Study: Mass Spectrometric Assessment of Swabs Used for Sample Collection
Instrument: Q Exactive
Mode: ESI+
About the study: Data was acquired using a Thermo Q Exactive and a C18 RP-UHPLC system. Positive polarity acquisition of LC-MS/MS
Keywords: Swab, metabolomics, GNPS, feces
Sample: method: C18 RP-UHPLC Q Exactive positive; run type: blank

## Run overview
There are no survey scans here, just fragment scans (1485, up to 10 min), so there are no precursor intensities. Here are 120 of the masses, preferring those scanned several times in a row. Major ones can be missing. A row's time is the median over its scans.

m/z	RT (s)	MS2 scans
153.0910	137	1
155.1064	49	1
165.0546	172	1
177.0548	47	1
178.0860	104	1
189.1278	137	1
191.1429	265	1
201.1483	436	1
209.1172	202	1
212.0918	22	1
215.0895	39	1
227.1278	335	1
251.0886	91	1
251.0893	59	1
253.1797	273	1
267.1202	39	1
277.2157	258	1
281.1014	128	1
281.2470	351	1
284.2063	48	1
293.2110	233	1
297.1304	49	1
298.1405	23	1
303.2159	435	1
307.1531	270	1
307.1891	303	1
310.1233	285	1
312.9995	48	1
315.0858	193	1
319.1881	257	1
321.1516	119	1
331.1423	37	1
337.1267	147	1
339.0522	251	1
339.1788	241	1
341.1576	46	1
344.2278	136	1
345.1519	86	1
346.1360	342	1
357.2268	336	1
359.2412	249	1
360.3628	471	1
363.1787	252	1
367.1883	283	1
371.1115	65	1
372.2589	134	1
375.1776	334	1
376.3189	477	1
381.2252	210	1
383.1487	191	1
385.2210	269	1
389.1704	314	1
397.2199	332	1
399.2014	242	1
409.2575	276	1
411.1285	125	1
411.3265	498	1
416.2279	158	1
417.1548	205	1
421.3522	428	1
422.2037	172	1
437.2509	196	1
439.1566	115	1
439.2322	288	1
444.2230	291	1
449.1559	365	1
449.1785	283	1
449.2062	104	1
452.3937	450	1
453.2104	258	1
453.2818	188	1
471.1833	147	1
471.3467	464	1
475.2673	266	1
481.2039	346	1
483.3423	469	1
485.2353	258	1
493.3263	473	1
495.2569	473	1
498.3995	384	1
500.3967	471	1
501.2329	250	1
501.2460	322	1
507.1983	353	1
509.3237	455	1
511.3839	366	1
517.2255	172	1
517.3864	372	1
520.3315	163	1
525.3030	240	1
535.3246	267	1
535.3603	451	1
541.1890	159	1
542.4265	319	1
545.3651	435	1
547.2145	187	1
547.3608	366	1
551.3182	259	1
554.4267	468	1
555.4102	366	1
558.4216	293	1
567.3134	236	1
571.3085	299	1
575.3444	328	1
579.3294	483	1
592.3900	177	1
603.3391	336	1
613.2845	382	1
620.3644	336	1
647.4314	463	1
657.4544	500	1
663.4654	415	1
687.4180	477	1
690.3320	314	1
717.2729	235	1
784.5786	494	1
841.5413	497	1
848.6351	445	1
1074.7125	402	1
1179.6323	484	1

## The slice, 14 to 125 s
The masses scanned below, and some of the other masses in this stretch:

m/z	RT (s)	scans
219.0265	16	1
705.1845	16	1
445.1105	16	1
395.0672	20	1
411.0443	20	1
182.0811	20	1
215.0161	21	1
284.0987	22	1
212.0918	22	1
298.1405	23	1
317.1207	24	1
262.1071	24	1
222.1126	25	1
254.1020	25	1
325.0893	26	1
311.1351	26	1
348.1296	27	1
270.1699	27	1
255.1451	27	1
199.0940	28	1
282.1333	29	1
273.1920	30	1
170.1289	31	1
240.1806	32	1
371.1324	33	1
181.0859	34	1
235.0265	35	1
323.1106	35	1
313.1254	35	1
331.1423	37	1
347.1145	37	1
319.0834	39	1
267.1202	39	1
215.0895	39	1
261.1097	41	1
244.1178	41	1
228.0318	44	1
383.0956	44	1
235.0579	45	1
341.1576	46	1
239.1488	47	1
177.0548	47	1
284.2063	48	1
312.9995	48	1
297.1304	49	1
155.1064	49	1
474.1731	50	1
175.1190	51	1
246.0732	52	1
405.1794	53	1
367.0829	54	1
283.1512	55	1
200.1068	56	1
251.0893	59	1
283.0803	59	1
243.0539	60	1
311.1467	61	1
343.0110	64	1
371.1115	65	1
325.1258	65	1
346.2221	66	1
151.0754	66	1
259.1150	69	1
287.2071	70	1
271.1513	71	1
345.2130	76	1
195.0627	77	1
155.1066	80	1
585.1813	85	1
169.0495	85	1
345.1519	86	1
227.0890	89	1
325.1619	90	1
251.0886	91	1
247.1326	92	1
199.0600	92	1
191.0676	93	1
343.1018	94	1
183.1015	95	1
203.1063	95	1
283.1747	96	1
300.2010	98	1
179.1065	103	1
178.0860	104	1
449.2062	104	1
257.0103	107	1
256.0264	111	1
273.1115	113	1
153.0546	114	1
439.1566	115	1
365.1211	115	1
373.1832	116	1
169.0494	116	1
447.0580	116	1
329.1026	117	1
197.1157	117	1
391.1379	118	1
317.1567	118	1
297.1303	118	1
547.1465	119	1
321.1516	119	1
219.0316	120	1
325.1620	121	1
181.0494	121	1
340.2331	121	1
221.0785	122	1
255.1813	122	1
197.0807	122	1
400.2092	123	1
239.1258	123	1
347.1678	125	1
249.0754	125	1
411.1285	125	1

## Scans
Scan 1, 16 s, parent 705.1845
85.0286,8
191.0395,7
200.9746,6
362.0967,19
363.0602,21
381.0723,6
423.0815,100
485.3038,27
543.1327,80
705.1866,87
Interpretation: Precursor loses C6H10O5 to 543.1327. Small ions: 85.0286 C4H5O2+. No formula scored well. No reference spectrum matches.

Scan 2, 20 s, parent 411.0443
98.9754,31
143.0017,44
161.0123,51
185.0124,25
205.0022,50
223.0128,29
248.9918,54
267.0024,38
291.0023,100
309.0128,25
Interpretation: Formula C10H20O13P2 ([M+H]+), rings plus double bonds: 2. No structure assigned.
Peaks: 309.0128 C6H15O10P2+ | 291.0023 C6H13O9P2+ | 267.0024 C4H13O9P2+ | 248.9918 C4H11O8P2+ | 223.0128 C3H13O7P2+ | 205.0022 C3H11O6P2+ | 185.0124 C4H11O4P2+ | 161.0123 C2H11O4P2+ | 143.0017 C2H9O3P2+

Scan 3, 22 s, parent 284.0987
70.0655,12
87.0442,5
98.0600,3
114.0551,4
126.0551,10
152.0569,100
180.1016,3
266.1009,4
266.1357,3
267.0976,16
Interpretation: Ion C10H14N5O5+, likely [M+H]+ of C10H13N5O5; structure open.
Peaks: 267.0976 C10H13N5O4+• | 152.0569 C5H6N5O+ | 126.0551 C6H8NO2+ | 87.0442 C4H7O2+ | 70.0655 C4H8N+
Ranked candidates for C10H13N5O5 [M+H]+: 10% Crotonoside, Nc1nc(O)nc2c1ncn2C1OC(CO)C(O)C1O | 5% Guanosine, Nc1nc2c(ncn2C2OC(CO)C(O)C2O)c(=O)[nH]1 | 85% none of these

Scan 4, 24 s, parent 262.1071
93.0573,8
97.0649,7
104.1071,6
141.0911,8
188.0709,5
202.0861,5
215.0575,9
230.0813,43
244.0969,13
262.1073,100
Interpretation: Ion C14H16NO4+, likely [M+H]+ of C14H15NO4; structure open.
Peaks: 262.1073 C14H16NO4+ (precursor) | 244.0969 C14H14NO3+ (H2O lost) | 230.0813 C13H12NO3+ (CH4O lost) | 215.0575 C12H9NO3+• | 202.0861 C12H12NO2+ (C2H4O2 lost) | 188.0709 C11H10NO2+ (C3H6O2 lost) | 141.0911 C8H13O2+ | 97.0649 C6H9O+ | 93.0573 C6H7N+•

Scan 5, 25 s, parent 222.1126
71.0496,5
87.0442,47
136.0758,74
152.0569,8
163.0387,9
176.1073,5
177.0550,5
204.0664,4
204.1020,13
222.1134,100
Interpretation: Composition C12H16NO3+; not identified further.
Peaks: 222.1134 C12H16NO3+ (precursor) | 204.1020 C12H14NO2+ (H2O lost) | 177.0550 C10H9O3+ (C2H7N lost) | 176.1073 C11H14NO+ (CH2O2 lost) | 163.0387 C9H7O3+ (C3H9N lost) | 136.0758 C8H10NO+ (C4H6O2 lost) | 87.0442 C4H7O2+ | 71.0496 C4H7O+

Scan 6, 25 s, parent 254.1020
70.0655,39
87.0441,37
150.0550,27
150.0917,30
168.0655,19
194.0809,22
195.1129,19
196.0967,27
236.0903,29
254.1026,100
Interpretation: Ion C12H16NO5+, likely [M+H]+ of C12H15NO5; structure open.
Peaks: 254.1026 C12H16NO5+ (precursor) | 196.0967 C10H14NO3+ (C2H2O2 lost) | 194.0809 C10H12NO3+ (C2H4O2 lost) | 168.0655 C8H10NO3+ (C4H6O2 lost) | 150.0917 C9H12NO+ | 150.0550 C8H8NO2+ | 87.0441 C4H7O2+ | 70.0655 C4H8N+

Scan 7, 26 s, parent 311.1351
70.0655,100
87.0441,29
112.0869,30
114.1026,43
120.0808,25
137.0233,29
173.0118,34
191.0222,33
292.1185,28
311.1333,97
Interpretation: Small ions: 120.0808 C8H10N+, 114.1026 C5H12N3+, 112.0869 C5H10N3+, 87.0441 C4H7O2+, 70.0655 C4H8N+. Often a marker: 120.0808 (phenylalanine immonium), 70.0655 (proline immonium); isomers are possible. No formula scored well. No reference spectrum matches.

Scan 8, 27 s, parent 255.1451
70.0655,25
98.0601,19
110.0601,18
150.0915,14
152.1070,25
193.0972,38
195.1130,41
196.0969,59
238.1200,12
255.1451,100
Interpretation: Ion C11H19N4O3+, likely [M+H]+ of C11H18N4O3; structure open. Class: Carboxylic acids and derivatives.
Peaks: 255.1451 C11H19N4O3+ (precursor) | 196.0969 C10H14NO3+ (CH5N3 lost) | 195.1130 C10H15N2O2+ (CH4N2O lost) | 193.0972 C10H13N2O2+ (CH6N2O lost) | 152.1070 C9H14NO+ | 150.0915 C9H12NO+ | 110.0601 C6H8NO+ | 98.0601 C5H8NO+ | 70.0655 C4H8N+

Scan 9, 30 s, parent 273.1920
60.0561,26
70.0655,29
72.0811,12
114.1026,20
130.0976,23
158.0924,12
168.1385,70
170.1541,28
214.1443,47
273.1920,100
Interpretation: Ion C12H25N4O3+, likely [M+H]+ of C12H24N4O3; structure open. Class: Carboxylic acids and derivatives.
Peaks: 273.1920 C12H25N4O3+ (precursor) | 214.1443 C11H20NO3+ (CH5N3 lost) | 170.1541 C10H20NO+ | 168.1385 C10H18NO+ | 158.0924 C6H12N3O2+ | 130.0976 C5H12N3O+ | 114.1026 C5H12N3+ | 72.0811 C4H10N+ | 70.0655 C4H8N+

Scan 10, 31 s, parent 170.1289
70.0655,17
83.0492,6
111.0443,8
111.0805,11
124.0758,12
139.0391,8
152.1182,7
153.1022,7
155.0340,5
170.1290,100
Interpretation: Ion C8H16N3O+, likely [M+H]+ of C8H15N3O; structure open.
Peaks: 170.1290 C8H16N3O+ (precursor) | 153.1022 C8H13N2O+ (NH3 lost) | 152.1182 C8H14N3+ (H2O lost) | 124.0758 C7H10NO+ (CH6N2 lost) | 111.0805 C7H11O+ (CH5N3 lost) | 83.0492 C5H7O+ (C3H9N3 lost) | 70.0655 C4H8N+

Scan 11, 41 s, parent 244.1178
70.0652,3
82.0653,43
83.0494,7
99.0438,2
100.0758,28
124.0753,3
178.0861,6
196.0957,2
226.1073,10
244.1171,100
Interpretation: Composition C11H18NO5+; not identified further.
Peaks: 244.1171 C11H18NO5+ (precursor) | 226.1073 C11H16NO4+ (H2O lost) | 178.0861 C10H12NO2+ | 124.0753 C7H10NO+ | 100.0758 C5H10NO+ | 83.0494 C5H7O+ | 82.0653 C5H8N+ | 70.0652 C4H8N+

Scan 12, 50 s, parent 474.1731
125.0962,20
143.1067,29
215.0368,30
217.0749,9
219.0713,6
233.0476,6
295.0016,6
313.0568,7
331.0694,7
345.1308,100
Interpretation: Precursor loses C5H7NO3 to 345.1308. Small ions: 143.1067 C8H15O2+, 125.0962 C8H13O+. No formula scored well. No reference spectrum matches.

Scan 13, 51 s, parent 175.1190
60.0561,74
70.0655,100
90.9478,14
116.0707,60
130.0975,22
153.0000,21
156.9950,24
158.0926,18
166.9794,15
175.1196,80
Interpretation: Ion formula probably C6H15N4O2+. This spectrum alone may not be enough to confirm it.
Peaks: 175.1196 C6H15N4O2+ (precursor) | 158.0926 C6H12N3O2+ (NH3 lost) | 130.0975 C5H12N3O+ (CH3NO lost) | 116.0707 C5H10NO2+ (CH5N3 lost) | 70.0655 C4H8N+
Ranked candidates for C6H14N4O2 [M+H]+: 48% Arginine, NC(N)=NCCCC(N)C(=O)O | 52% none of these

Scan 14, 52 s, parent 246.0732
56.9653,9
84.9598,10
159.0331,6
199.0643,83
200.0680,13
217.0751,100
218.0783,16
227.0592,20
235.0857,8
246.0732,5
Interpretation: Ion formula probably C11H13NNaO4+. This ion alone may not settle the call. Some main peaks are unassigned, so the spectrum may be mixed.

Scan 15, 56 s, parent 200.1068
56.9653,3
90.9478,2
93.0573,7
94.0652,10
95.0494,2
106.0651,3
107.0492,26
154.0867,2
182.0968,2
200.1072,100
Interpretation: Ion C13H14NO+, likely [M+H]+ of C13H13NO; structure open.
Peaks: 200.1072 C13H14NO+ (precursor) | 182.0968 C13H12N+ (H2O lost) | 107.0492 C7H7O+ (C6H7N lost) | 106.0651 C7H8N+ (C6H6O lost) | 95.0494 C6H7O+ | 94.0652 C6H8N+ | 93.0573 C6H7N+•

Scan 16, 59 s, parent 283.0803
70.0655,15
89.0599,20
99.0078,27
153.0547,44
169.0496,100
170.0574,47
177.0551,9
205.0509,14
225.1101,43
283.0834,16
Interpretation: Small ions: 153.0547 C8H9O3+, 99.0078 C4H3O3+, 89.0599 C4H9O2+, 70.0655 C4H8N+. Often a marker: 89.0599 (polyethylene glycol unit), 70.0655 (proline immonium); isomers are possible. No formula scored well. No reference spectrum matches.

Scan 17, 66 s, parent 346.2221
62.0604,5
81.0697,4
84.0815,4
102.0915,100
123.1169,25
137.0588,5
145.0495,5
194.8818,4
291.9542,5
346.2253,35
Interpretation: Ion C17H32NO6+, likely [M+H]+ of C17H31NO6; structure open.
Peaks: 346.2253 C17H32NO6+ (precursor) | 145.0495 C6H9O4+ | 137.0588 C8H9O2+ | 123.1169 C9H15+ | 102.0915 C5H12NO+ | 84.0815 C5H10N+ | 81.0697 C6H9+ | 62.0604 C2H8NO+
Ranked candidates for C17H31NO6 [M+H]+: 16% CC1(C)CC(OC(=O)CCC(=O)OCCO)CC(C)(C)N1CCO (in silico) | 5% CC1(C)CC(OCCOC(=O)CCC(=O)O)CC(C)(C)N1CCO (in silico) | 79% none of these

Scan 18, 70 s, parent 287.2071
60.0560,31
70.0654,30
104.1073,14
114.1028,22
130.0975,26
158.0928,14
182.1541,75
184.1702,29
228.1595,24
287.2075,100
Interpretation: Ion C13H27N4O3+, likely [M+H]+ of C13H26N4O3; structure open. Class: Carboxylic acids and derivatives.
Peaks: 287.2075 C13H27N4O3+ (precursor) | 228.1595 C12H22NO3+ (CH5N3 lost) | 184.1702 C11H22NO+ | 182.1541 C11H20NO+ | 158.0928 C6H12N3O2+ | 130.0975 C5H12N3O+ | 114.1028 C5H12N3+ | 104.1073 C5H14NO+ | 70.0654 C4H8N+

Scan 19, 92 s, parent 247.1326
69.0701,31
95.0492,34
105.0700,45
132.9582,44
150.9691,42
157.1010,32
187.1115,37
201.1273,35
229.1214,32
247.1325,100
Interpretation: Composition C15H19O3+; not identified further.
Peaks: 247.1325 C15H19O3+ (precursor) | 229.1214 C15H17O2+ (H2O lost) | 201.1273 C14H17O+ (CH2O2 lost) | 187.1115 C13H15O+ (C2H4O2 lost) | 157.1010 C12H13+ (C3H6O3 lost) | 105.0700 C8H9+ | 95.0492 C6H7O+ | 69.0701 C5H9+

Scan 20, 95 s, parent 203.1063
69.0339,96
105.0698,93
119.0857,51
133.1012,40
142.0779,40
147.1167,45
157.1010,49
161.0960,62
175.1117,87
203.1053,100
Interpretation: Composition C13H15O2+; not identified further.
Peaks: 203.1053 C13H15O2+ (precursor) | 175.1117 C12H15O+ (CO lost) | 161.0960 C11H13O+ (C2H2O lost) | 157.1010 C12H13+ (CH2O2 lost) | 147.1167 C11H15+ (C2O2 lost) | 142.0779 C11H10+• | 133.1012 C10H13+ (C3H2O2 lost) | 119.0857 C9H11+ (C4H4O2 lost) | 105.0698 C8H9+ (C5H6O2 lost) | 69.0339 C4H5O+

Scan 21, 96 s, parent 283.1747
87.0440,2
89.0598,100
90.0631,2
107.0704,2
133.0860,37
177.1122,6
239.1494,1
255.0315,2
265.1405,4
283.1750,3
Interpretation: C12H26O7, seen as [M+H]+. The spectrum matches Hexaethylene glycol, OCCOCCOCCOCCOCCOCCO (MSI level 2).
Peaks: 283.1750 C12H27O7+ (precursor) | 239.1494 C10H23O6+ (C2H4O lost) | 177.1122 C8H17O4+ (*CCOCCOCCOCCO) | 133.0860 C6H13O3+ (*CCOCCOCCO) | 89.0598 C4H9O2+ (*CCOCCO) | 87.0440 C4H7O2+

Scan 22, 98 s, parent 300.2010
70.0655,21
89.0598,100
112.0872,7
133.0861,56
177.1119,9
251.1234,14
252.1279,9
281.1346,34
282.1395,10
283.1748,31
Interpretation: Appears at about the same time as scan 21, and the two masses fit one molecule, C12H26O7, as [M+H]+ there and [M+NH4]+ here. The ion is then C12H30NO7+.
Peaks: 283.1748 C12H27O7+ (NH3 lost) | 133.0861 C6H13O3+ | 89.0598 C4H9O2+

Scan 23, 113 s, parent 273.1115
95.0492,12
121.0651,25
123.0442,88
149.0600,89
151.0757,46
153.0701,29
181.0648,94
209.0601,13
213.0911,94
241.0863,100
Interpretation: Ion C16H17O4+, likely [M+H]+ of C16H16O4; structure open. Class: Stilbenes.
Peaks: 241.0863 C15H13O3+ (CH4O lost) | 213.0911 C14H13O2+ (C2H4O2 lost) | 209.0601 C14H9O2+ | 181.0648 C13H9O+ (C3H8O3 lost) | 153.0701 C12H9+ | 151.0757 C9H11O2+ | 149.0600 C9H9O2+ | 123.0442 C7H7O2+ | 121.0651 C8H9O+ | 95.0492 C6H7O+

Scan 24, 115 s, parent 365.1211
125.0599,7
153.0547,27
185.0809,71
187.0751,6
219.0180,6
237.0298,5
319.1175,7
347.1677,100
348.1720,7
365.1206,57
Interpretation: Small ions: 153.0547 C8H9O3+, 125.0599 C7H9O2+. No formula scored well. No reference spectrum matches.

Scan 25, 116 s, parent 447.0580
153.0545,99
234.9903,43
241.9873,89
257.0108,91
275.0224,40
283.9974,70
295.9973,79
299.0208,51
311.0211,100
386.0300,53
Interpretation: Small ions: 153.0545 C8H9O3+. Candidate ion formulas, none certain: C17H22Cl2NaO8+ 0.10. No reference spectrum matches.

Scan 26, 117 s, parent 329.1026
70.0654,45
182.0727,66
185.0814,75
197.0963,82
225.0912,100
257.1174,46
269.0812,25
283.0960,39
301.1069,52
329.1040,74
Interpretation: Precursor loses C2H4O2 to 269.0812. Small ions: 70.0654 C4H8N+. Often a marker: 70.0654 (proline immonium); isomers are possible. No formula scored well. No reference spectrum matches.

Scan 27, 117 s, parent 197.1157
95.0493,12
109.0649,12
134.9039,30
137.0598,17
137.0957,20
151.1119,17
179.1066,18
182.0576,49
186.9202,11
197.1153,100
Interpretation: Precursor loses H2O to 179.1066, C2H4O2 to 137.0957. Small ions: 151.1119 C10H15O+, 109.0649 C7H9O+, 95.0493 C6H7O+. No formula scored well. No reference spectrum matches.

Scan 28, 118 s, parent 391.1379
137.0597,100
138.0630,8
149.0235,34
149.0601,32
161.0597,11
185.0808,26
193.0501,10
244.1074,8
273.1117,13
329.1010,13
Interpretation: Ion formula probably C20H23O8+.
Peaks: 329.1010 C18H17O6+ (C2H6O2 lost) | 273.1117 C16H17O4+ | 193.0501 C10H9O4+ | 185.0808 C9H13O4+ | 161.0597 C10H9O2+ | 149.0601 C9H9O2+ | 149.0235 C8H5O3+ | 137.0597 C8H9O2+

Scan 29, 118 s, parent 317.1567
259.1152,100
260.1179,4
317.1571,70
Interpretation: Ion formula probably C13H26NaO7+.
Peaks: 317.1571 C13H26NaO7+ (precursor) | 259.1152 C10H20NaO6+ (C3H6O lost)

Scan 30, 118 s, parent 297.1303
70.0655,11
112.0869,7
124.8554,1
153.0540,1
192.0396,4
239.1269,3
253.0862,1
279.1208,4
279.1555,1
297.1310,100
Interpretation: Precursor loses H2O to 279.1208. Candidate ion formulas, none certain: C11H17N6O4+ 0.89. The first would be C11H16N6O4 as [M+H]+. Under C11H17N6O4+: fragments: 279.1208 C11H15N6O3+, 112.0869 C5H10N3+, 70.0655 C4H8N+. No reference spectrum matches.

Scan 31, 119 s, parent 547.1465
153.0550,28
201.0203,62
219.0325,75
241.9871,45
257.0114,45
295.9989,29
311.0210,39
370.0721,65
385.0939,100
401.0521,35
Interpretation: Precursor loses C6H10O5 to 385.0939. Small ions: 153.0550 C8H9O3+. No formula scored well. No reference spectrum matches.

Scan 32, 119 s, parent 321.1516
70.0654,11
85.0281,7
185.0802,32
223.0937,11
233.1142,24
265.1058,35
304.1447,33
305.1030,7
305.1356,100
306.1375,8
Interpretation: Small ions: 85.0281 C4H5O2+, 70.0654 C4H8N+. No formula scored well. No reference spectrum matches.

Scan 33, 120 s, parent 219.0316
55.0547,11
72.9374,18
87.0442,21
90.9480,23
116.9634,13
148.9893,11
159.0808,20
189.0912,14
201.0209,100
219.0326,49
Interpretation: Reads as iron adduct ion (FeC7H15O4+).

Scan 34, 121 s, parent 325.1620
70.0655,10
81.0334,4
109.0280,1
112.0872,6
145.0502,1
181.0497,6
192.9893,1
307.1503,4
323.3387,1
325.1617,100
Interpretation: Candidate ion formulas, none certain: C13H21N6O4+ 0.67. The first would be C13H20N6O4 as [M+H]+. Under C13H21N6O4+: peaks explained: 307.1503 C13H19N6O3+, 181.0497 C9H9O4+, 112.0872 C5H10N3+, 109.0280 C6H5O2+, 81.0334 C5H5O+, 70.0655 C4H8N+. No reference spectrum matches.

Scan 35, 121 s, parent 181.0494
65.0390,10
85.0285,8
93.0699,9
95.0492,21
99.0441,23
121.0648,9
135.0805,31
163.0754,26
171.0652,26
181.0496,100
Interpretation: Composition C9H9O4+; not identified further.
Peaks: 181.0496 C9H9O4+ (precursor) | 99.0441 C5H7O2+ (C4H2O2 lost) | 95.0492 C6H7O+ (C3H2O3 lost) | 93.0699 C7H9+ (C2O4 lost) | 85.0285 C4H5O2+ (C5H4O2 lost) | 65.0390 C5H5+

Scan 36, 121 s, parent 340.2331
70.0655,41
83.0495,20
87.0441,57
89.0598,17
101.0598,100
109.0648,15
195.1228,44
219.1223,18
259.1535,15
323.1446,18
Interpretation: Ion formula probably C15H34NO7+.
Peaks: 259.1535 C13H23O5+ | 195.1228 C8H19O5+ | 109.0648 C7H9O+ | 101.0598 C5H9O2+ | 89.0598 C4H9O2+ | 87.0441 C4H7O2+ | 83.0495 C5H7O+

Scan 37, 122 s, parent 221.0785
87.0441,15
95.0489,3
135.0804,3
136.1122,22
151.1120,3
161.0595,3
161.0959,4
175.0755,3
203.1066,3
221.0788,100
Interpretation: Ion formula probably C10H14NaO4+. A better scan would help confirm this.

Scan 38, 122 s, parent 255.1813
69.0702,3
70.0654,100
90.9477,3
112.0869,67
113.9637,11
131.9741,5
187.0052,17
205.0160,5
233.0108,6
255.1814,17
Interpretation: Composition C12H23N4O2+; not identified further. This ion alone may not settle the call.
Peaks: 255.1814 C12H23N4O2+ (precursor) | 112.0869 C5H10N3+ | 70.0654 C4H8N+

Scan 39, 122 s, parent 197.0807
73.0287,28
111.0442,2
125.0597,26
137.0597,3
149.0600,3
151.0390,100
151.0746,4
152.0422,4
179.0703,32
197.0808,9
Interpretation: Tentatively beta-Hydroxypropiovanillone, COc1cc(C(=O)CCO)ccc1O (C10H12O4, [M+H]+).
Peaks: 197.0808 C10H13O4+ (precursor) | 179.0703 C10H11O3+ (H2O lost) | 151.0746 C9H11O2+ (CH2O2 lost) | 151.0390 C8H7O3+ (C2H6O lost) | 125.0597 C7H9O2+ (C3H4O2 lost) | 73.0287 C3H5O2+
Ranked candidates for C10H12O4 [M+H]+: 58% beta-Hydroxypropiovanillone, COc1cc(C(=O)CCO)ccc1O | 3% 3-hydroxy-1-(3-hydroxy-4-methoxyphenyl)propan-1-one, COc1ccc(C(=O)CCO)cc1O | 39% none of these

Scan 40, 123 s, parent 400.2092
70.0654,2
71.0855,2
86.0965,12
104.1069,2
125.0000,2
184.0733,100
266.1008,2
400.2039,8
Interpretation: A weak lead: LPC 8:0;O, C16H34NO8P, [M+H]+.
Peaks: 184.0733 C5H15NO4P+ | 86.0965 C5H12N+

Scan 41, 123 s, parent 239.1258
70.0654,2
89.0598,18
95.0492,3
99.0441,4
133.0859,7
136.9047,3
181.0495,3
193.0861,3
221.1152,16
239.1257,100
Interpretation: Precursor loses H2O to 221.1152. Small ions: 133.0859 C6H13O3+, 99.0441 C5H7O2+, 89.0598 C4H9O2+, 70.0654 C4H8N+. Often a marker: 133.0859 (polyethylene glycol unit), 89.0598 (polyethylene glycol unit); isomers are possible. No formula scored well. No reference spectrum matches.

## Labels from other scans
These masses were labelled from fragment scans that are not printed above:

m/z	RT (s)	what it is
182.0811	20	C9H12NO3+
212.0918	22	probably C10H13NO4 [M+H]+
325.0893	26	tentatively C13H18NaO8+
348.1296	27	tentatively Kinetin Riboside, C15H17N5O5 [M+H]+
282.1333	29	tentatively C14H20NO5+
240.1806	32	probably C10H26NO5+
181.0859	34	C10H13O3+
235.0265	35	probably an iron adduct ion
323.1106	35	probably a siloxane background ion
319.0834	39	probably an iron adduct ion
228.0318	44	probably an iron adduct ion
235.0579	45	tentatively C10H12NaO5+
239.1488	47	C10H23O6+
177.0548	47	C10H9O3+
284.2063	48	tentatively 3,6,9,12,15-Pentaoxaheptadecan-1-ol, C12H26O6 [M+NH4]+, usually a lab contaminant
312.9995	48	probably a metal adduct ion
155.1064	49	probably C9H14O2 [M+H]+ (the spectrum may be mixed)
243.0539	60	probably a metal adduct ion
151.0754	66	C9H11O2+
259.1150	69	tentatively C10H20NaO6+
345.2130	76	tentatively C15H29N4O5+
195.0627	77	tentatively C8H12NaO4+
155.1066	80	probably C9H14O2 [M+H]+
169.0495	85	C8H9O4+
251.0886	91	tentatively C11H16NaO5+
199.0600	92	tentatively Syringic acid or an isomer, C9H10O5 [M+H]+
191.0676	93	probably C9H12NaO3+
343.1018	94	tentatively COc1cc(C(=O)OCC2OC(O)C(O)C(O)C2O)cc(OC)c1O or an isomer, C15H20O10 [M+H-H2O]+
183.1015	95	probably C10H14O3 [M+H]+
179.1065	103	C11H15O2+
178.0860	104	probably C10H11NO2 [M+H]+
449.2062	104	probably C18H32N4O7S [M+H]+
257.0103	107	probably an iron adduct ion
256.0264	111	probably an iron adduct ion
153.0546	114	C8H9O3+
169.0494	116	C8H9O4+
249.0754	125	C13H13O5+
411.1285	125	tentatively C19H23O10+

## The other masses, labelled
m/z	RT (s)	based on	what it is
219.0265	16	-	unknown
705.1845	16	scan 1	unknown
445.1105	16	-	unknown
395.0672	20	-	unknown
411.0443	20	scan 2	probably C10H20O13P2 [M+H]+
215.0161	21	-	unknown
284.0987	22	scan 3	probably C10H13N5O5 [M+H]+
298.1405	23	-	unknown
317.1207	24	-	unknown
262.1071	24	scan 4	probably C14H15NO4 [M+H]+
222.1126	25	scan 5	C12H16NO3+
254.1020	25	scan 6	probably C12H15NO5 [M+H]+
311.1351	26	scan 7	unknown
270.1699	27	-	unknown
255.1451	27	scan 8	probably C11H18N4O3 [M+H]+
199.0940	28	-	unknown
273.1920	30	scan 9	probably C12H24N4O3 [M+H]+
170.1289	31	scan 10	probably C8H15N3O [M+H]+
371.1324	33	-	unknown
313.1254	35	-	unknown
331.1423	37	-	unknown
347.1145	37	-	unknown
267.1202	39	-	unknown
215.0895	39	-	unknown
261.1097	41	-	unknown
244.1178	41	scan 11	C11H18NO5+
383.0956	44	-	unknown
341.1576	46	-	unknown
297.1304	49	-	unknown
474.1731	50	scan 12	unknown
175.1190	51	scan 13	tentatively C6H15N4O2+
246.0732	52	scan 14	tentatively C11H13NNaO4+ (the spectrum may be mixed)
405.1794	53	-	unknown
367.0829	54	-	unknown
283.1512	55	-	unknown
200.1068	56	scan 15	probably C13H13NO [M+H]+
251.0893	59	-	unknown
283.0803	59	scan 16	unknown
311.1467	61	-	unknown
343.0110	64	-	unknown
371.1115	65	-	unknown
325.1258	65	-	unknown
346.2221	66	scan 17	probably C17H31NO6 [M+H]+
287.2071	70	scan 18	probably C13H26N4O3 [M+H]+
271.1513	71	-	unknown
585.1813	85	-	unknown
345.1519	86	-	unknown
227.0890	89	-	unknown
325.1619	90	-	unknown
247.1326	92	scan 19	C15H19O3+
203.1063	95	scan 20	C13H15O2+
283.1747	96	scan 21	putatively Hexaethylene glycol, C12H26O7 [M+H]+, usually a lab contaminant
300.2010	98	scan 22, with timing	probably [M+NH4]+ of the molecule that gives 283.1747 (putatively Hexaethylene glycol), usually a lab contaminant
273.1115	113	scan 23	probably C16H16O4 [M+H]+
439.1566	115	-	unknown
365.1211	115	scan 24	unknown
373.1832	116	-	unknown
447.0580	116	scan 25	unknown
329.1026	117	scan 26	unknown
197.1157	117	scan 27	unknown
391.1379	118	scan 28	tentatively C20H23O8+
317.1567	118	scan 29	tentatively C13H26NaO7+
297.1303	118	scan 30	unknown
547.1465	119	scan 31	unknown
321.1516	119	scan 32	unknown
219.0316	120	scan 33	probably an iron adduct ion
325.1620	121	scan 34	unknown
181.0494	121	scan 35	C9H9O4+
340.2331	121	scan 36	tentatively C15H34NO7+
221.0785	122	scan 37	tentatively C10H14NaO4+
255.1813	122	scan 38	probably C12H23N4O2+
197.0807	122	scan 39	tentatively beta-Hydroxypropiovanillone, C10H12O4 [M+H]+
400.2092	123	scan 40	tentatively LPC 8:0;O, C16H34NO8P [M+H]+
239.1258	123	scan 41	unknown
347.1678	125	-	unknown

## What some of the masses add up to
- At 96 s, 2 masses probably come from one molecule, putatively Hexaethylene glycol (C12H26O7), usually a lab contaminant: 283.1747 [M+H]+ and 300.2010 [M+NH4]+.